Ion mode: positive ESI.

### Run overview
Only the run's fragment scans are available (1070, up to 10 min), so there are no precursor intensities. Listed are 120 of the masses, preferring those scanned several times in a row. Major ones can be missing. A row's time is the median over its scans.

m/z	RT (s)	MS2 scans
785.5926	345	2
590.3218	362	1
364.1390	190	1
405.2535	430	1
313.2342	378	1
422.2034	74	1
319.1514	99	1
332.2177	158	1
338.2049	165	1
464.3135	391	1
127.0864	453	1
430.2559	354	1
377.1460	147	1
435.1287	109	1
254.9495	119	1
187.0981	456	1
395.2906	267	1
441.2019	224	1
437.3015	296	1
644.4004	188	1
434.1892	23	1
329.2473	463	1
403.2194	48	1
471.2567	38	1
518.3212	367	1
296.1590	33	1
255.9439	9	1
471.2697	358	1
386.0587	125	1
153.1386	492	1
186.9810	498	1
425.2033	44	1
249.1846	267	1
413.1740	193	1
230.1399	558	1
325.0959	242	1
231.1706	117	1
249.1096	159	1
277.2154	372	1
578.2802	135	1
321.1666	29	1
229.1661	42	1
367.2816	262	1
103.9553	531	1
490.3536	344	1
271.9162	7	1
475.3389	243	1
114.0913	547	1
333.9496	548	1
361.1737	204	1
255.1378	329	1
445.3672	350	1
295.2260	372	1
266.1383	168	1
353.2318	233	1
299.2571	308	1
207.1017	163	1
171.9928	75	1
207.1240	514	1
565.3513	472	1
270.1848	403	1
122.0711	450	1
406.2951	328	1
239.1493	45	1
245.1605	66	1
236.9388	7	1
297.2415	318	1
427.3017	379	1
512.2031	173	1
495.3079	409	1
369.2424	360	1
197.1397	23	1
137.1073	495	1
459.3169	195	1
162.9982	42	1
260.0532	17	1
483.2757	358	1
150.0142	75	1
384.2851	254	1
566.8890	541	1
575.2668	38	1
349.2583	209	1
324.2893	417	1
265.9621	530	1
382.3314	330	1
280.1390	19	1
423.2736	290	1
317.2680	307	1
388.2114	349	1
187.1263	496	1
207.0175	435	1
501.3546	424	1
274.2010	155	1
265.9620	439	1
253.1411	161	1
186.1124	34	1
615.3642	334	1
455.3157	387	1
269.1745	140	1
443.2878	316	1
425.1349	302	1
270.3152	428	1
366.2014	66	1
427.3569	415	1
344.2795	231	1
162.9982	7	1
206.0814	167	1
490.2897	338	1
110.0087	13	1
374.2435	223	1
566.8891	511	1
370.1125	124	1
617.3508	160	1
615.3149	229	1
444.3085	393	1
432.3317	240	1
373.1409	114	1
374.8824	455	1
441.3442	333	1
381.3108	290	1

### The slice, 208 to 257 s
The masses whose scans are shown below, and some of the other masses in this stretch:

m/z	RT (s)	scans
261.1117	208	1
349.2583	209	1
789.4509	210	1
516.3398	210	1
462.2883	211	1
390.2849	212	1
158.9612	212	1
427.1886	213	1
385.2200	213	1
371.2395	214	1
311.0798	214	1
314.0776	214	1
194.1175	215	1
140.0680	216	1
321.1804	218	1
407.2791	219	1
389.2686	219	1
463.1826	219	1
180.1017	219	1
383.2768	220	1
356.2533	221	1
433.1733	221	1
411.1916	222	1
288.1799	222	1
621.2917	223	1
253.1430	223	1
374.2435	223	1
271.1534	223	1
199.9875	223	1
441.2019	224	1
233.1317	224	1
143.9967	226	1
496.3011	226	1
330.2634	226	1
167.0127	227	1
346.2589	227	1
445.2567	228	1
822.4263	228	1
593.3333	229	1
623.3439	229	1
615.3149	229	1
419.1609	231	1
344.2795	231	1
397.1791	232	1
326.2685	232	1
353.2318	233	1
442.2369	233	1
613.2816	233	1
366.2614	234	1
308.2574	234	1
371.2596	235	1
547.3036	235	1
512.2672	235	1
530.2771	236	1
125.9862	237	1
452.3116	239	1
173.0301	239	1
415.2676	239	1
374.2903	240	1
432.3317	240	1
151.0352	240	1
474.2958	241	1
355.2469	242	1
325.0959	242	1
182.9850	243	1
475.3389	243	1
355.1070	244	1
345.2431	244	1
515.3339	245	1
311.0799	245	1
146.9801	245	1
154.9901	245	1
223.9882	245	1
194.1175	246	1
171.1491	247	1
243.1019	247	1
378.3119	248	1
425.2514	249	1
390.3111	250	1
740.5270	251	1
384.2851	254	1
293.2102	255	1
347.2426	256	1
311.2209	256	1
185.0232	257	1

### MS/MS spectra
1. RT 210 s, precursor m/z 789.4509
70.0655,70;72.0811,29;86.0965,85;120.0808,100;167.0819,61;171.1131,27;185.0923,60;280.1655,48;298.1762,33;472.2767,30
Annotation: Likely formula C38H60N8O10 ([M+H]+, ion C38H61N8O10+). (p = 0.95).
Peak assignments:
  70.0655 C4H8N+
  72.0811 C4H10N+
  86.0965 C5H12N+
  120.0808 C8H10N+
  167.0819 C8H11N2O2+
  171.1131 C8H15N2O2+
  185.0923 C8H13N2O3+
  280.1655 C14H22N3O3+
  298.1762 C14H24N3O4+
  472.2767 C21H38N5O7+

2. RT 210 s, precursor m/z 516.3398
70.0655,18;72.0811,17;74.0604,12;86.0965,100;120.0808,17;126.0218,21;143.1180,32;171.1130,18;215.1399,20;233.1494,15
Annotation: Likely formula C24H45N5O7 ([M+H]+, ion C24H46N5O7+). (p = 0.96).
Peak assignments:
  70.0655 C4H8N+
  72.0811 C4H10N+
  74.0604 C3H8NO+
  86.0965 C5H12N+
  120.0808 C8H10N+
  143.1180 C7H15N2O+
  171.1130 C8H15N2O2+
  215.1399 C10H19N2O3+
  233.1494 C10H21N2O4+

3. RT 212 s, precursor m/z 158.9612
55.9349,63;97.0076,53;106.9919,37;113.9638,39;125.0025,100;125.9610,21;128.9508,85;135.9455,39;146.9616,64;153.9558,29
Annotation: Reads as inorganic or metal-containing ion. (p = 0.80)

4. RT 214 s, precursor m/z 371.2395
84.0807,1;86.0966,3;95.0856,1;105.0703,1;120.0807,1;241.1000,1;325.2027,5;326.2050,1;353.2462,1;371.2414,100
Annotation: Fragments with one fitting formula: 120.0807 C8H10N+, 105.0703 C8H9+, 95.0856 C7H11+, 86.0966 C5H12N+, 84.0807 C5H10N+. Possible markers: 120.0807 (phenylalanine immonium), 86.0966 (leucine or isoleucine immonium). No formula scored well. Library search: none.

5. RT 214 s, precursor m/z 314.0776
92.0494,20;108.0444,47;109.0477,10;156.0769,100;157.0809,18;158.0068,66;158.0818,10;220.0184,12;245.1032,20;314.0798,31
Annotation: Fragments with one fitting formula: 158.0818 C7H12NO3+, 156.0769 C6H10N3O2+, 108.0444 C6H6NO+, 92.0494 C6H6N+. No formula scored well. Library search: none.

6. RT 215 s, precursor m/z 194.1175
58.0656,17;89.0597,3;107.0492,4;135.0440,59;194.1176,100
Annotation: [M]+ of C11H16NO2; best candidate, uncertain: (4-carboxyphenyl)methyl-trimethylazanium, C[N+](C)(C)Cc1ccc(C(=O)O)cc1. (p = 0.58).
Peak assignments:
  58.0656 C3H8N+
  107.0492 C7H7O+ (loss of C4H9NO)
  135.0440 C8H7O2+ (loss of C3H9N)
  194.1176 C11H16NO2+ (precursor)
Structure candidates for C11H16NO2 [M]+, most likely first:
  0.58 (4-carboxyphenyl)methyl-trimethylazanium, C[N+](C)(C)Cc1ccc(C(=O)O)cc1
  0.06 (3-carboxyphenyl)methyl-trimethylazanium, C[N+](C)(C)Cc1cccc(C(=O)O)c1
  0.36 not listed

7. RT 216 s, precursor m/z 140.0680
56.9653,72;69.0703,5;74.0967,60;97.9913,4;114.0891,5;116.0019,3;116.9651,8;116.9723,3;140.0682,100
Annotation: Best ion formula, uncertain: C5H11NNaO2+. This spectrum alone may not be enough to confirm it. Some main peaks are unassigned, so the spectrum may be mixed.

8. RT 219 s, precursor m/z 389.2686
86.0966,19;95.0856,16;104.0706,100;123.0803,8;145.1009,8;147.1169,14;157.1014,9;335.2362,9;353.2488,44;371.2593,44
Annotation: Mass differences fit H2O to 371.2593, 2 H2O to 353.2488. Fragments with one fitting formula: 157.1014 C12H13+, 147.1169 C11H15+, 145.1009 C11H13+, 123.0803 C8H11O+, 104.0706 C4H10NO2+, 95.0856 C7H11+, 86.0966 C5H12N+. Possible markers: 86.0966 (leucine or isoleucine immonium). No formula scored well. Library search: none.

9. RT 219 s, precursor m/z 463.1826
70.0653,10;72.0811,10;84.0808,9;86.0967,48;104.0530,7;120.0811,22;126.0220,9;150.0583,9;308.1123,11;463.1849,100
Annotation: [M+Na]+ of C24H28N2O6, probably Diferuloyl putrescine, COc1cc(C=CC(=O)NCCCCNC(=O)C=Cc2ccc(O)c(OC)c2)ccc1O. (p = 0.80). Class: Cinnamic acids and derivatives. Another ion of the same compound would help confirm this.
Peak assignments:
  70.0653 C4H8N+
  72.0811 C4H10N+
  84.0808 C5H10N+
  86.0967 C5H12N+
  120.0811 C8H10N+
  308.1123 C15H18NO6+
  463.1849 C24H28N2NaO6+ (precursor)

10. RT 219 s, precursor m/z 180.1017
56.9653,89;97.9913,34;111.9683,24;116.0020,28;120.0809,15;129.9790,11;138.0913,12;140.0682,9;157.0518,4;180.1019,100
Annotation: Ion formula C10H14NO2+; adduct and structure open. Some main peaks are unassigned, so the spectrum may be mixed.

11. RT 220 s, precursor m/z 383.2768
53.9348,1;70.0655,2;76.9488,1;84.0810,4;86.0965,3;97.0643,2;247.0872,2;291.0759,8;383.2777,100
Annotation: Fragments with one fitting formula: 86.0965 C5H12N+, 84.0810 C5H10N+, 70.0655 C4H8N+. Possible markers: 86.0965 (leucine or isoleucine immonium), 84.0810 (lysine or pipecolate immonium), 70.0655 (proline immonium). No formula scored well. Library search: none.

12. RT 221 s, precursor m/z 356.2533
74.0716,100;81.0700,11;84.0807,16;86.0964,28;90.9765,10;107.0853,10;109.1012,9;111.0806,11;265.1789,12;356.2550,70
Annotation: Best ion formula, uncertain: C18H34N3O4+. A better scan would help confirm this. (p = 0.58).
Peak assignments:
  81.0700 C6H9+
  84.0807 C5H10N+
  86.0964 C5H12N+
  107.0853 C8H11+
  109.1012 C8H13+
  111.0806 C7H11O+
  356.2550 C18H34N3O4+ (precursor)

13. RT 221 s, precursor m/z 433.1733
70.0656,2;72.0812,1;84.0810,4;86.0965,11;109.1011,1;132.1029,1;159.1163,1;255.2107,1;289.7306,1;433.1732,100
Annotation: [M+Na]+ of C23H26N2O5; best candidate, uncertain: COc1cc(C=CC(=O)NCCCCNC(=O)C=Cc2ccc(O)cc2)ccc1O. Another ion of the same compound would help confirm this. (p = 0.66).
Peak assignments:
  70.0656 C4H8N+
  72.0812 C4H10N+
  84.0810 C5H10N+
  86.0965 C5H12N+
  109.1011 C8H13+
  132.1029 C6H14NO2+
  159.1163 C12H15+
  433.1732 C23H26N2NaO5+ (precursor)

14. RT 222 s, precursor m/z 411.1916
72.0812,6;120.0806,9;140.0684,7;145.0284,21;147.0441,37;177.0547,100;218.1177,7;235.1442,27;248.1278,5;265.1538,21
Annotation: Comes out with scan 13, and together they fit one molecule, C23H26N2O5, as [M+Na]+ there and [M+H]+ here. [M+H]+ of C23H26N2O5; best candidate, uncertain: COc1cc(C=CC(=O)NCCCCNC(=O)C=Cc2ccc(O)cc2)ccc1O. (p = 0.70).
Peak assignments:
  72.0812 C4H10N+
  120.0806 C8H10N+
  145.0284 C9H5O2+
  147.0441 C9H7O2+
  177.0547 C10H9O3+
  218.1177 C13H16NO2+
  235.1442 C13H19N2O2+
  248.1278 C14H18NO3+
  265.1538 C14H21N2O3+
Structure candidates for C23H26N2O5 [M+H]+, most likely first:
  0.70 COc1cc(C=CC(=O)NCCCCNC(=O)C=Cc2ccc(O)cc2)ccc1O
  0.04 Coumaroyl feruloylputrescine, COc1cc(C=CC(=O)N(CCCCN)C(=O)C=Cc2ccc(O)cc2)ccc1O
  0.26 not listed

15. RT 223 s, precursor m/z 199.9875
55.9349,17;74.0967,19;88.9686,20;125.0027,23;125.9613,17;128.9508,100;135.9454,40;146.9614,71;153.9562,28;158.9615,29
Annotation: Reads as inorganic or metal-containing ion. (p = 0.80)

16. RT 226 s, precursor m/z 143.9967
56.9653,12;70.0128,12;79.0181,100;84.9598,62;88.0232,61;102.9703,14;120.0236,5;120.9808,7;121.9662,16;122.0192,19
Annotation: Reads as inorganic or metal-containing ion. A better scan would help confirm this. (p = 0.78)

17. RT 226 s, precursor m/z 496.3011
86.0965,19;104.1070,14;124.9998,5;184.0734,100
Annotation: Lipid PC 15:0 (C23H46NO8P, [M+H]+); chains and positions are not fixed. (p = 0.95).
Peak assignments:
  86.0965 C5H12N+
  104.1070 C5H14NO+
  124.9998 C2H6O4P+
  184.0734 C5H15NO4P+

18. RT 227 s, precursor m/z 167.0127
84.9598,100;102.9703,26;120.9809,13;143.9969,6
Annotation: Reads as inorganic or metal-containing ion. (p = 0.80)

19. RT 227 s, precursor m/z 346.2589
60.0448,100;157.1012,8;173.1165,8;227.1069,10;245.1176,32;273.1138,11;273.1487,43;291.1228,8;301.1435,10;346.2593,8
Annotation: Best ion formula, uncertain: C18H36NO5+. A better scan would help confirm this. (p = 0.73).
Peak assignments:
  60.0448 C2H6NO+
  157.1012 C12H13+
  173.1165 C9H17O3+
  346.2593 C18H36NO5+ (precursor)

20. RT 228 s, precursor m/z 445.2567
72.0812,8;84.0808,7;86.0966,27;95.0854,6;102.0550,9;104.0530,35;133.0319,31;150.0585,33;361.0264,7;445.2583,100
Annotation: Fragments with one fitting formula: 102.0550 C4H8NO2+, 95.0854 C7H11+, 86.0966 C5H12N+, 84.0808 C5H10N+, 72.0812 C4H10N+. Possible markers: 86.0966 (leucine or isoleucine immonium), 84.0808 (lysine or pipecolate immonium). No formula scored well. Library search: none.

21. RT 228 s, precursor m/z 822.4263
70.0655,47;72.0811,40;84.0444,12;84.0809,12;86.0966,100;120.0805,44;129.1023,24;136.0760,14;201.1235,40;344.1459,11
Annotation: Likely formula C38H59N7O13 ([M+H]+, ion C38H60N7O13+). A better scan would help confirm this. (p = 0.85).
Peak assignments:
  70.0655 C4H8N+
  72.0811 C4H10N+
  84.0444 C4H6NO+
  84.0809 C5H10N+
  86.0966 C5H12N+
  120.0805 C8H10N+
  129.1023 C6H13N2O+
  136.0760 C8H10NO+
  201.1235 C9H17N2O3+

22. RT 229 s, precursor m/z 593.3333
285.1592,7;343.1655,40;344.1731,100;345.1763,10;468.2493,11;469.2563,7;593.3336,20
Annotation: Likely formula C33H44N4O6 ([M+H]+, ion C33H45N4O6+). (p = 0.74).
Peak assignments:
  285.1592 C17H21N2O2+
  343.1655 C19H23N2O4+
  344.1731 C19H24N2O4+•
  468.2493 C26H34N3O5+
  593.3336 C33H45N4O6+ (precursor)
Structure candidates for C33H44N4O6 [M+H]+, most likely first:
  0.16 CCC1=C(C)C(Cc2[nH]c(C=C3N=C(CC4NC(=O)C(C)C4CC)C(C)=C3CCC(=O)O)c(CCC(=O)O)c2C)NC1=O (in silico)
  0.84 not listed

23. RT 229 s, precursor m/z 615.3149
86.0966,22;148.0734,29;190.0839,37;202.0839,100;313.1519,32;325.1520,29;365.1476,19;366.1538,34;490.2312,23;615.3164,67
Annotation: Appears at about the same time as scan 22, and together they fit one molecule, C33H44N4O6, as [M+H]+ there and [M+Na]+ here. [M+Na]+ of C33H44N4O6; best candidate, uncertain: Urobilinogen, CCC1=C(C)C(Cc2[nH]c(Cc3[nH]c(CC4NC(=O)C(C)=C4CC)c(C)c3CCC(=O)O)c(CCC(=O)O)c2C)NC1=O. (p = 0.64). Class: Tetrapyrroles and derivatives.
Peak assignments:
  86.0966 C5H12N+
  148.0734 C7H11NNaO+
  190.0839 C9H13NNaO2+
  202.0839 C10H13NNaO2+
  365.1476 C19H22N2NaO4+
  490.2312 C26H33N3NaO5+
  615.3164 C33H44N4NaO6+ (precursor)
Structure candidates for C33H44N4O6 [M+Na]+, most likely first:
  0.64 Urobilinogen, CCC1=C(C)C(Cc2[nH]c(Cc3[nH]c(CC4NC(=O)C(C)=C4CC)c(C)c3CCC(=O)O)c(CCC(=O)O)c2C)NC1=O
  0.04 CCC1=C(C)C(Cc2[nH]c(Cc3[nH]c(CC4NC(=O)C(CC)=C4C)c(C)c3CCC(=O)O)c(CCC(=O)O)c2C)NC1=O
  0.32 not listed

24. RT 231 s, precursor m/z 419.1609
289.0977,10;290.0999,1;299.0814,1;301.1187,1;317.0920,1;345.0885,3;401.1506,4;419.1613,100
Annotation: Likely formula C19H28N2O5S ([M+Na]+, ion C19H28N2NaO5S+). (p = 0.96).
Peak assignments:
  289.0977 C13H18N2NaO2S+
  299.0814 C14H16N2NaO2S+
  317.0920 C14H18N2NaO3S+
  345.0885 C15H18N2NaO4S+ (loss of C4H10O)
  401.1506 C19H26N2NaO4S+ (loss of H2O)
  419.1613 C19H28N2NaO5S+ (precursor)
Structure candidates for C19H28N2O5S [M+Na]+, most likely first:
  0.21 CC(C)(CO)C(O)C(=O)NCCC(=O)NCCSC(=O)Cc1ccccc1 (in silico)
  0.79 not listed

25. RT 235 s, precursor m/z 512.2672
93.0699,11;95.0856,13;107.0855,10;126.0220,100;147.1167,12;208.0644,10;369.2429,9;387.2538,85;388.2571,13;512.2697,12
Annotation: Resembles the [M+H-2H2O]+ spectrum of taurohyocholic acid (CC(CCC(=O)NCCS(=O)(=O)O)C1CCC2C3C(O)C(O)C4CC(O)CCC4(C)C3CCC12C, m/z 480.2778); the precursor differs by +O2. That gives C26H42NO7S+. Most simply two more oxygens, position undetermined. The scaffold is a hypothesis.
Peak assignments:
  93.0699 C7H9+
  95.0856 C7H11+
  107.0855 C8H11+
  126.0220 C2H8NO3S+
  147.1167 C11H15+
  208.0644 C7H14NO4S+
  369.2429 C24H33O3+
  387.2538 C24H35O4+
  512.2697 C26H42NO7S+ (precursor)

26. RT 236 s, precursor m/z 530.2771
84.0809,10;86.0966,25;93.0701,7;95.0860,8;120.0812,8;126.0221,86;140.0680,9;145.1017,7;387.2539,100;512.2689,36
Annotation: Best ion formula, uncertain: C26H44NO8S+. (p = 0.88).
Peak assignments:
  84.0809 C5H10N+
  86.0966 C5H12N+
  93.0701 C7H9+
  95.0860 C7H11+
  120.0812 C8H10N+
  126.0221 C2H8NO3S+
  145.1017 C11H13+
  387.2539 C24H35O4+
  512.2689 C26H42NO7S+ (loss of H2O)

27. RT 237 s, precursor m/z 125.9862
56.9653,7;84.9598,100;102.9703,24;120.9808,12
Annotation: Likely calcium adduct ion: CaC3H4NO2+. (p = 0.65)

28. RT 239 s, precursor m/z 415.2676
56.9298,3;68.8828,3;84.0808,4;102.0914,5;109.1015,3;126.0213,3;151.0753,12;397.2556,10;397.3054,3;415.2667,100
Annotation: Fragments with one fitting formula: 109.1015 C8H13+, 102.0914 C5H12NO+, 84.0808 C5H10N+. Possible markers: 84.0808 (lysine or pipecolate immonium). No formula scored well. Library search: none.

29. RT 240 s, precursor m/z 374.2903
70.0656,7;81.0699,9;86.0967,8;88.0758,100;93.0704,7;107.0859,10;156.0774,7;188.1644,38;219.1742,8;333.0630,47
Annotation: Likely formula C20H39NO5 ([M+H]+, ion C20H40NO5+). A better scan would help confirm this. (p = 0.78).
Peak assignments:
  70.0656 C4H8N+
  81.0699 C6H9+
  86.0967 C5H12N+
  88.0758 C4H10NO+
  93.0704 C7H9+
  107.0859 C8H11+
  188.1644 C10H22NO2+

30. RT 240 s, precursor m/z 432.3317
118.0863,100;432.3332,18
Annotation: Fragments with one fitting formula: 118.0863 C5H12NO2+. Ranked ion formulas (unconfirmed): C23H46NO6+, score 0.85. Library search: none.

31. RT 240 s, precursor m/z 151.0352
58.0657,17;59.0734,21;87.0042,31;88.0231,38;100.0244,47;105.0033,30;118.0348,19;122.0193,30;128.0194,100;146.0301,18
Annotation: Likely magnesium adduct ion: MgC5H7N2O2+. (p = 0.64)

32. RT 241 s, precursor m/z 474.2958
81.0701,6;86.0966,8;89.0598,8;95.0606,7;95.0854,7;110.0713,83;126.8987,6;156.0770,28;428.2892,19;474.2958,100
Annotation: Ion formula C26H40N3O5+; adduct and structure open. (p = 0.97).
Peak assignments:
  81.0701 C6H9+
  86.0966 C5H12N+
  95.0606 C5H7N2+
  95.0854 C7H11+
  110.0713 C5H8N3+
  156.0770 C6H10N3O2+
  428.2892 C25H38N3O3+ (loss of CH2O2)
  474.2958 C26H40N3O5+ (precursor)

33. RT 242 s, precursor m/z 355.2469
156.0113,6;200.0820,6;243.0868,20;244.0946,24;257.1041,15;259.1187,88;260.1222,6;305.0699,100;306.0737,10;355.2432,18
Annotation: Ion formula C20H35O5+; adduct and structure open. A better scan would help confirm this. Some main peaks are unassigned, so the spectrum may be mixed.

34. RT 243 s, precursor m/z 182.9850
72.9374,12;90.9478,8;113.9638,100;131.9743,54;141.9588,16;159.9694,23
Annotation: Reads as inorganic or metal-containing ion. (p = 0.80)

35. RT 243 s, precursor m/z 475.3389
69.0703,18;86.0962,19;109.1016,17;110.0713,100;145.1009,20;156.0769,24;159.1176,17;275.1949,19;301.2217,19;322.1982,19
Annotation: Fragments with one fitting formula: 159.1176 C12H15+, 156.0769 C6H10N3O2+, 145.1009 C11H13+, 110.0713 C5H8N3+, 109.1016 C8H13+, 86.0962 C5H12N+, 69.0703 C5H9+. Possible markers: 110.0713 (histidine immonium), 86.0962 (leucine or isoleucine immonium). No formula scored well. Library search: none.

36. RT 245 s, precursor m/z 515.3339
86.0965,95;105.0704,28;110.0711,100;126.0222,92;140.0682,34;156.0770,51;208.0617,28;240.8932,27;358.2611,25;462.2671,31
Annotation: Fragments with one fitting formula: 156.0770 C6H10N3O2+, 110.0711 C5H8N3+, 105.0704 C8H9+, 86.0965 C5H12N+. Possible markers: 110.0711 (histidine immonium), 86.0965 (leucine or isoleucine immonium). No formula scored well. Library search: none.

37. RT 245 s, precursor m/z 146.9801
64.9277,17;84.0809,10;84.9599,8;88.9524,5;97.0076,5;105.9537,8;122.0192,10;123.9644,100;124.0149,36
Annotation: Reads as inorganic or metal-containing ion. A better scan would help confirm this. (p = 0.78)

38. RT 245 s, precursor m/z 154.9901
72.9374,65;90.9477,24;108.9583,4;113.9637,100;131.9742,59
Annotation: Reads as inorganic or metal-containing ion. (p = 0.80)

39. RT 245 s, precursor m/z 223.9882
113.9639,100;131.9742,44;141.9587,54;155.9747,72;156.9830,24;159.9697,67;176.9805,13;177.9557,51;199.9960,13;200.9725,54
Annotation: Reads as inorganic or metal-containing ion. (p = 0.80)

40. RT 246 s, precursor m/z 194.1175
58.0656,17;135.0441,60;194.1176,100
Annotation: [M]+ of C11H16NO2; best candidate, uncertain: (4-carboxyphenyl)methyl-trimethylazanium, C[N+](C)(C)Cc1ccc(C(=O)O)cc1. (p = 0.58).
Peak assignments:
  58.0656 C3H8N+
  135.0441 C8H7O2+ (loss of C3H9N)
  194.1176 C11H16NO2+ (precursor)
Structure candidates for C11H16NO2 [M]+, most likely first:
  0.58 (4-carboxyphenyl)methyl-trimethylazanium, C[N+](C)(C)Cc1ccc(C(=O)O)cc1
  0.06 (3-carboxyphenyl)methyl-trimethylazanium, C[N+](C)(C)Cc1cccc(C(=O)O)c1
  0.36 not listed

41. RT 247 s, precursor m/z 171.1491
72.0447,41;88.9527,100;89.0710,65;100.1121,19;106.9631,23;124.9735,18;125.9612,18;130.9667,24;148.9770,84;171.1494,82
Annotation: Likely formula C9H18N2O ([M+H]+, ion C9H19N2O+). Some main peaks are unassigned, so the spectrum may be mixed.

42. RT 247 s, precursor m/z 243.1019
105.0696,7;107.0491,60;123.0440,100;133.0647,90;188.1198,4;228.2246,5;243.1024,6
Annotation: Ion formula C15H15O3+; adduct and structure open. (p = 1.00).
Peak assignments:
  105.0696 C8H9+
  107.0491 C7H7O+
  123.0440 C7H7O2+
  133.0647 C9H9O+
  243.1024 C15H15O3+ (precursor)

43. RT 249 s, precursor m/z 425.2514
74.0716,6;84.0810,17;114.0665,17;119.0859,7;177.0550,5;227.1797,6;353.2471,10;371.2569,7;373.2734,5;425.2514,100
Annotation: Fragments with one fitting formula: 119.0859 C9H11+, 84.0810 C5H10N+, 74.0716 C2H8N3+. Possible markers: 84.0810 (lysine or pipecolate immonium). No formula scored well. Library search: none.

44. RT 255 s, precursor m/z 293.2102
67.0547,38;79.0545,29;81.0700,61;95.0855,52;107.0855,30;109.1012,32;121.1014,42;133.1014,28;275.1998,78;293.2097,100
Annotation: Ion formula C18H29O3+; adduct and structure open. (p = 1.00).
Peak assignments:
  67.0547 C5H7+
  79.0545 C6H7+
  81.0700 C6H9+
  95.0855 C7H11+
  107.0855 C8H11+
  109.1012 C8H13+
  121.1014 C9H13+
  133.1014 C10H13+
  275.1998 C18H27O2+ (loss of H2O)
  293.2097 C18H29O3+ (precursor)

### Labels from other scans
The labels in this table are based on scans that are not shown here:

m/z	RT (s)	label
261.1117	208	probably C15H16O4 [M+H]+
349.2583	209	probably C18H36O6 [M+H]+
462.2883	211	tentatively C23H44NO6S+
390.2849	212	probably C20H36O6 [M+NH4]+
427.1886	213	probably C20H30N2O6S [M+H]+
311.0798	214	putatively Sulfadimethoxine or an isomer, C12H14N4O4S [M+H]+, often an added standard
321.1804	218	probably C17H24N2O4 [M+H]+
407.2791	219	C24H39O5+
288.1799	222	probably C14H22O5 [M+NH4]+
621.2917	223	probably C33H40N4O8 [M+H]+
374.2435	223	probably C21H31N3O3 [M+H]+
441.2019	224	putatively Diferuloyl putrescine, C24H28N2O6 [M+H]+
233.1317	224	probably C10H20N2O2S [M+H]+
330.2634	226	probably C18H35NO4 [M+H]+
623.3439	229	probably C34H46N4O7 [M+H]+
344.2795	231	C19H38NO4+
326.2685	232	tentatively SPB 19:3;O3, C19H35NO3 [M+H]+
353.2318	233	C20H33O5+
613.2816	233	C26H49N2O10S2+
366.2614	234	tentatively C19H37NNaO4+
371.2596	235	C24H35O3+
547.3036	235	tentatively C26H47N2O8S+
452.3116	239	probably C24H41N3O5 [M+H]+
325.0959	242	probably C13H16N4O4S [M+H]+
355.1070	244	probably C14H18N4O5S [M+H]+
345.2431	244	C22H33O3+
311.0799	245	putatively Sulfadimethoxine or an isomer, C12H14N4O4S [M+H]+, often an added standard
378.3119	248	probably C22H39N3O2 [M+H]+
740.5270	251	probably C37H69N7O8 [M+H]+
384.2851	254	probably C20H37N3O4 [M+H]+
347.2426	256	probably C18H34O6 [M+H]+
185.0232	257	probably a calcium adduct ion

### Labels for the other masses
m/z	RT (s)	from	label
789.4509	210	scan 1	probably C38H60N8O10 [M+H]+
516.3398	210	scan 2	probably C24H45N5O7 [M+H]+
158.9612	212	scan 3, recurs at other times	probably an inorganic or metal-containing ion (perhaps background, or a peak's tail)
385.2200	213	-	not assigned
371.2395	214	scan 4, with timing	probably [M+Na]+ of the molecule that gives 349.2583 (C18H36O6)
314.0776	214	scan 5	not assigned
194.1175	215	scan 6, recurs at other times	tentatively (4-carboxyphenyl)methyl-trimethylazanium, C11H16NO2 [M]+, usually a lab contaminant (perhaps background, or a peak's tail)
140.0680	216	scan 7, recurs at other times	tentatively C5H11NNaO2+ (the spectrum may be mixed) (perhaps background, or a peak's tail)
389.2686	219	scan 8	not assigned
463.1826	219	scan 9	likely Diferuloyl putrescine, C24H28N2O6 [M+Na]+
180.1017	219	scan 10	probably C10H14NO2+ (the spectrum may be mixed)
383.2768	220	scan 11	not assigned
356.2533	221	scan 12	tentatively C18H34N3O4+
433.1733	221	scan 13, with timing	probably [M+Na]+ of the molecule that gives 411.1916 (C23H26N2O5)
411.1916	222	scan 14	tentatively COc1cc(C=CC(=O)NCCCCNC(=O)C=Cc2ccc(O)cc2)ccc1O, C23H26N2O5 [M+H]+
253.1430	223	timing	probably [M+H-H2O]+ of the molecule that gives 288.1799 (C14H22O5)
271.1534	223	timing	probably [M+H]+ of the molecule that gives 288.1799 (C14H22O5)
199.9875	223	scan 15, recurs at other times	probably an inorganic or metal-containing ion (perhaps background, or a peak's tail)
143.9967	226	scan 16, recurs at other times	probably an inorganic or metal-containing ion (perhaps background, or a peak's tail)
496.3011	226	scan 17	PC 15:0, C23H46NO8P [M+H]+
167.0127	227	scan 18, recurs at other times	probably an inorganic or metal-containing ion (perhaps background, or a peak's tail)
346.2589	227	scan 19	tentatively C18H36NO5+
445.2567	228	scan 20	not assigned
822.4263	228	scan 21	probably C38H59N7O13 [M+H]+
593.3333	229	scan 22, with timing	probably [M+H]+ of the molecule that gives 615.3149 (tentatively Urobilinogen)
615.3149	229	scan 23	tentatively Urobilinogen, C33H44N4O6 [M+Na]+
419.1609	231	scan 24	probably C19H28N2O5S [M+Na]+
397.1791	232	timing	probably [M+H]+ of the molecule that gives 419.1609 (C19H28N2O5S)
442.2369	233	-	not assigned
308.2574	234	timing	probably [M+H-H2O]+ of the molecule that gives 326.2685 (tentatively SPB 19:3;O3)
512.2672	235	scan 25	C26H42NO7S+
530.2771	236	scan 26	tentatively C26H44NO8S+
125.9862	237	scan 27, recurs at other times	probably a calcium adduct ion (perhaps background, or a peak's tail)
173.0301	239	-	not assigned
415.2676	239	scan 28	not assigned
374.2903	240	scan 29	probably C20H39NO5 [M+H]+
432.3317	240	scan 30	not assigned
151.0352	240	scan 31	probably a magnesium adduct ion
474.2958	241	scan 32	C26H40N3O5+
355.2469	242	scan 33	probably C20H35O5+ (the spectrum may be mixed)
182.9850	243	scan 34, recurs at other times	probably an inorganic or metal-containing ion (perhaps background, or a peak's tail)
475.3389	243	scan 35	not assigned
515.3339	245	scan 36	not assigned
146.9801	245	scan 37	probably an inorganic or metal-containing ion
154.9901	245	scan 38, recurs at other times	probably an inorganic or metal-containing ion (perhaps background, or a peak's tail)
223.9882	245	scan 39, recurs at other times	probably an inorganic or metal-containing ion (perhaps background, or a peak's tail)
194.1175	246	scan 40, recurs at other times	tentatively (4-carboxyphenyl)methyl-trimethylazanium, C11H16NO2 [M]+, usually a lab contaminant (perhaps background, or a peak's tail)
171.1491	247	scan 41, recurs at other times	probably C9H18N2O [M+H]+ (the spectrum may be mixed) (perhaps background, or a peak's tail)
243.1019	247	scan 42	C15H15O3+
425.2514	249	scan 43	not assigned
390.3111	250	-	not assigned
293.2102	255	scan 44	C18H29O3+
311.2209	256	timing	probably [M+H-2H2O]+ of the molecule that gives 347.2426 (C18H34O6)

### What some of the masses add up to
- At 209 s, 2 masses probably come from one molecule, C18H36O6: 349.2583 [M+H]+ and 371.2395 [M+Na]+.
- At 222 s, 2 masses probably come from one molecule, tentatively COc1cc(C=CC(=O)NCCCCNC(=O)C=Cc2ccc(O)cc2)ccc1O (C23H26N2O5): 411.1916 [M+H]+ and 433.1733 [M+Na]+.
- At 222 s, 3 masses probably come from one molecule, C14H22O5: 288.1799 [M+NH4]+, 271.1534 [M+H]+ and 253.1430 [M+H-H2O]+.
- At 229 s, 2 masses probably come from one molecule, tentatively Urobilinogen (C33H44N4O6): 615.3149 [M+Na]+ and 593.3333 [M+H]+.
- At 231 s, 2 masses probably come from one molecule, C19H28N2O5S: 419.1609 [M+Na]+ and 397.1791 [M+H]+.
- At 232 s, 2 masses probably come from one molecule, tentatively SPB 19:3;O3 (C19H35NO3): 326.2685 [M+H]+ and 308.2574 [M+H-H2O]+.
- At 256 s, 2 masses probably come from one molecule, C18H34O6: 347.2426 [M+H]+ and 311.2209 [M+H-2H2O]+.